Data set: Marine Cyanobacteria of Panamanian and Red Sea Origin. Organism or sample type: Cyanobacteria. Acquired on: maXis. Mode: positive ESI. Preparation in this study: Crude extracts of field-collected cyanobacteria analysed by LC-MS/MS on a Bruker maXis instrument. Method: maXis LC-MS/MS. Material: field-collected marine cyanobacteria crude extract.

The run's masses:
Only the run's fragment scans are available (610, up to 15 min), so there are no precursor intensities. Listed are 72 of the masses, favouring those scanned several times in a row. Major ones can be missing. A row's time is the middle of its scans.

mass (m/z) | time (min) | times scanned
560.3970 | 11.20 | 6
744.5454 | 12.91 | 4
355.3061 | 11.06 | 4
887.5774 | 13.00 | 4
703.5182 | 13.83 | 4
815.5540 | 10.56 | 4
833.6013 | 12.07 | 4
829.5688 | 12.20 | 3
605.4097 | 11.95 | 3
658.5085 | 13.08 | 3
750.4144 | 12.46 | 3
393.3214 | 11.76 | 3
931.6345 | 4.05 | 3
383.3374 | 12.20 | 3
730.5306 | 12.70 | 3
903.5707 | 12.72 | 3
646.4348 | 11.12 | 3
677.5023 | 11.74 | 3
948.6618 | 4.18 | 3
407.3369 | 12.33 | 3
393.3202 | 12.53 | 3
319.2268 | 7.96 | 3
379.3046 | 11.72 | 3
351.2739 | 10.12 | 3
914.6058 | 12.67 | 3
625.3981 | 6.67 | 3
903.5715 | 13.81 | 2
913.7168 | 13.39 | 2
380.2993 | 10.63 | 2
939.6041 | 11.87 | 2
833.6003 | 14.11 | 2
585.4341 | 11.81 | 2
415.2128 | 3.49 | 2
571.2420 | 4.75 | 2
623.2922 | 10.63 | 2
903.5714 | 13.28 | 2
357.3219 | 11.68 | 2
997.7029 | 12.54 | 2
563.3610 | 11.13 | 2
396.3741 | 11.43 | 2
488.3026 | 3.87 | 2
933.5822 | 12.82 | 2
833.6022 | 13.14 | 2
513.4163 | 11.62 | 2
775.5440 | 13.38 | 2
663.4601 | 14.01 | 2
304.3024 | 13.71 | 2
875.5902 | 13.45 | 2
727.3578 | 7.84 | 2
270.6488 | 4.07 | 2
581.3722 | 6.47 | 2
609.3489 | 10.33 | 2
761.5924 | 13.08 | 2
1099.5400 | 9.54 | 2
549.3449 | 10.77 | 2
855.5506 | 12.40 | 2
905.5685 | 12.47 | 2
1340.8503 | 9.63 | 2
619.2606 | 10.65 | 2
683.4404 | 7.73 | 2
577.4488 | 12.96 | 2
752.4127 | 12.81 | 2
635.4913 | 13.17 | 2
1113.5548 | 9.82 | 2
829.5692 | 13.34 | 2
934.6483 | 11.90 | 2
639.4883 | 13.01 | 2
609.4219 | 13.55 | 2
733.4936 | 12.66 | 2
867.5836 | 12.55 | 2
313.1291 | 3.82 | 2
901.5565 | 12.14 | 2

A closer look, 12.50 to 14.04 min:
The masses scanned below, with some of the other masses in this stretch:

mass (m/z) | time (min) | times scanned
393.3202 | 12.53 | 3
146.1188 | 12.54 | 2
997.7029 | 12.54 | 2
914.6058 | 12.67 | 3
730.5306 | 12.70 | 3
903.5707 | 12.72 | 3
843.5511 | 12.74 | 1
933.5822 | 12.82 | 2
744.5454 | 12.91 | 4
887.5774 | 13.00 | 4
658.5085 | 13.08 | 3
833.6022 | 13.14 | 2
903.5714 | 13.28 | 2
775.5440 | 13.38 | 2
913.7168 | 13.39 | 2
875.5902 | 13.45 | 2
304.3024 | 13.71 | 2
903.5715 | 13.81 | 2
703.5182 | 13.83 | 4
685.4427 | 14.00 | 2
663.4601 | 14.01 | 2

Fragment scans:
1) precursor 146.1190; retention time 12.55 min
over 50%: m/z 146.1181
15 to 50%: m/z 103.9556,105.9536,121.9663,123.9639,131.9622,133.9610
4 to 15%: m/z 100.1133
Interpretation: Likely inorganic or metal-containing ion. (p = 0.80)

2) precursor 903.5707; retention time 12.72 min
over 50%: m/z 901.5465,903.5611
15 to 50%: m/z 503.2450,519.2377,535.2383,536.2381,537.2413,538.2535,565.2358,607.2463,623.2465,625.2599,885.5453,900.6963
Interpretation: Tentative composition C55H75N4O7+. A better scan would help confirm this. (p = 0.71).
Fragment ions:
  903.5611 C55H75N4O7+ precursor
  885.5453 C55H73N4O6+ (H2O lost)
  625.2599 C35H37N4O7+
  623.2465 C35H35N4O7+
  607.2463 C36H35N2O7+
  565.2358 C34H33N2O6+
  537.2413 C33H33N2O5+

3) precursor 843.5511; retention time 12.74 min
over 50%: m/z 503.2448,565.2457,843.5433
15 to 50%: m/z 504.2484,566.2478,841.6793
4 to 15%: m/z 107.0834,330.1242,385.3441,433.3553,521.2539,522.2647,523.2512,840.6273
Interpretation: Tentative composition C53H71N4O5+. A better scan would help confirm this. (p = 0.50).
Fragment ions:
  843.5433 C53H71N4O5+ precursor
  565.2457 C33H33N4O5+
  523.2512 C34H35O5+
  522.2647 C34H36NO4+
  521.2539 C32H33N4O3+
  503.2448 C32H31N4O2+
  107.0834 C3H11N2O2+
Chance of each structure for C53H70N4O5 [M+H]+:
  Aristophyll-C, C=Cc1c(C)c2cc3nc(c4c5[nH]c(cc6nc(cc1[nH]2)C(C)=C6CC)c(C)c5C(=O)OC4=O)C(CCC(=O)OCC=C(C)CCCC(C)CCCC(C)CCCC(C)C)C3C, p=18%
  something else, p=82%

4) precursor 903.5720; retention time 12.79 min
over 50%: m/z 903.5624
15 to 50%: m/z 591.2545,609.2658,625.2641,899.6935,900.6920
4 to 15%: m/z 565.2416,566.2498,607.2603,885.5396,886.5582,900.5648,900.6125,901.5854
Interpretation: Tentative composition C55H75N4O7+. A better scan would help confirm this. (p = 0.71).
Fragment ions:
  903.5624 C55H75N4O7+ precursor
  625.2641 C35H37N4O7+
  607.2603 C35H35N4O6+
  566.2498 C35H36NO6+
  565.2416 C33H33N4O5+

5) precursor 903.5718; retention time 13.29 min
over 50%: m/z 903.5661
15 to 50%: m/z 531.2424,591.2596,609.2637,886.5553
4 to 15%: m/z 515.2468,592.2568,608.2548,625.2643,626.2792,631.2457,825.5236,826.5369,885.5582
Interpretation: Tentative composition C55H75N4O7+. (p = 0.69). Likely class: Tetrapyrroles and derivatives. A better scan would help confirm this.
Fragment ions:
  903.5661 C55H75N4O7+ precursor
  885.5582 C55H73N4O6+ (H2O lost)
  626.2792 C36H40N3O7+
  625.2643 C35H37N4O7+
  609.2637 C36H37N2O7+
  591.2596 C35H35N4O5+
Chance of each structure for C55H74N4O7 [M+H]+:
  C=Cc1c(C)c2cc3nc(c4c5nc(cc6[nH]c(cc1[nH]2)c(C)c6CC)C(C)=C5C(=O)OC4(O)C(=O)OC)C(CCC(=O)OCC=C(C)CCCC(C)CCCC(C)CCCC(C)C)C3C, p=34%
  something else, p=66%

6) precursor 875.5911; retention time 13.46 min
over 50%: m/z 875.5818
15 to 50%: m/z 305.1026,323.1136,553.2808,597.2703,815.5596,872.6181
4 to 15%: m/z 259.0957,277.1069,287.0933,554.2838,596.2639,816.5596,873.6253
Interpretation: Tentative composition C48H84NaO12+. (p = 0.57).
Fragment ions:
  875.5818 C48H84NaO12+ precursor
  815.5596 C46H80NaO10+ (C2H4O2 lost)
  287.0933 C16H15O5+

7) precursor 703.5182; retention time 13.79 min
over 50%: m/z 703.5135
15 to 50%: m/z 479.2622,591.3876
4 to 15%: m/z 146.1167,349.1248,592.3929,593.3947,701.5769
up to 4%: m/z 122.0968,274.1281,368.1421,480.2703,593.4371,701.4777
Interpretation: Tentatively tetrakis(2-ethylhexyl) benzene-1,2,4,5-tetracarboxylate, CCCCC(CC)COC(=O)c1cc(C(=O)OCC(CC)CCCC)c(C(=O)OCC(CC)CCCC)cc1C(=O)OCC(CC)CCCC or a related isomer (C42H70O8, [M+H]+). (p = 0.50).
Fragment ions:
  703.5135 C42H71O8+ precursor
  593.4371 C35H61O7+ (C7H10O lost)
  591.3876 C34H55O8+ (C8H16 lost)
  479.2622 C26H39O8+

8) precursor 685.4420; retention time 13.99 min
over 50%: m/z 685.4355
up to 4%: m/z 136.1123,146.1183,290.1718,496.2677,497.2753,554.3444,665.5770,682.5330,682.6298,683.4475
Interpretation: Ion formula C42H63NaO4P+; adduct and structure open. This ion alone may not settle the call.

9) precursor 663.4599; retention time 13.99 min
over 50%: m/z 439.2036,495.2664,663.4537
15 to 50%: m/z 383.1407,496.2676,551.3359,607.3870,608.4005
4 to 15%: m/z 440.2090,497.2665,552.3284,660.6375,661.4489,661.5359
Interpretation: [M+H]+ of C42H63O4P, probably Tris(2,4-di-tert-butylphenyl)phosphate, CC(C)(C)c1ccc(OP(=O)(Oc2ccc(C(C)(C)C)cc2C(C)(C)C)Oc2ccc(C(C)(C)C)cc2C(C)(C)C)c(C(C)(C)C)c1. (p = 0.70). Likely class: Organic phosphoric acids and derivatives.
Fragment ions:
  663.4537 C42H64O4P+ precursor
  607.3870 C38H56O4P+ (C4H8 lost)
  495.2664 C30H40O4P+ (C12H24 lost)
  439.2036 C26H32O4P+
  383.1407 C22H24O4P+
Chance of each structure for C42H63O4P [M+H]+:
  Tris(2,4-di-tert-butylphenyl)phosphate, CC(C)(C)c1ccc(OP(=O)(Oc2ccc(C(C)(C)C)cc2C(C)(C)C)Oc2ccc(C(C)(C)C)cc2C(C)(C)C)c(C(C)(C)C)c1, p=70%
  something else, p=30%

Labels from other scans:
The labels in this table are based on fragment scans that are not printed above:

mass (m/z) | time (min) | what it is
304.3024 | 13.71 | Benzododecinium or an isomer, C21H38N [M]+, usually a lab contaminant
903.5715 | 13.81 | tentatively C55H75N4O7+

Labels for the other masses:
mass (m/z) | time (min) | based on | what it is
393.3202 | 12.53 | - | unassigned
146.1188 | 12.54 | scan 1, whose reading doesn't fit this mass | unassigned
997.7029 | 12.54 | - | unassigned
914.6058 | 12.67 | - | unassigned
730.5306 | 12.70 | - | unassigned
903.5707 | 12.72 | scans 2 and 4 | tentatively C55H75N4O7+
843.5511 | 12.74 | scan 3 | tentatively C53H71N4O5+
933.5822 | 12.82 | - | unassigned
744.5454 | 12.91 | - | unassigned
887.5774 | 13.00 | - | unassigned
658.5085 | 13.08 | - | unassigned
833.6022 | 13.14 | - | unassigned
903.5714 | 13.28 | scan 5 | tentatively C55H75N4O7+
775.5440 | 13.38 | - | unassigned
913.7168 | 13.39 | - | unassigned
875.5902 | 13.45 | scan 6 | tentatively C48H84NaO12+
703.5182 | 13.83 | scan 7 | tentatively tetrakis(2-ethylhexyl) benzene-1,2,4,5-tetracarboxylate or an isomer, C42H70O8 [M+H]+
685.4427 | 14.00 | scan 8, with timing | probably [M+Na]+ of the molecule that gives 663.4601 (likely Tris(2,4-di-tert-butylphenyl)phosphate), usually a lab contaminant
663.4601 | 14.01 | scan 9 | likely Tris(2,4-di-tert-butylphenyl)phosphate, C42H63O4P [M+H]+, usually a lab contaminant

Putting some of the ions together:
- At 14.01 min, 2 masses probably come from one molecule, likely Tris(2,4-di-tert-butylphenyl)phosphate (C42H63O4P), usually a lab contaminant: 663.4601 [M+H]+ and 685.4427 [M+Na]+.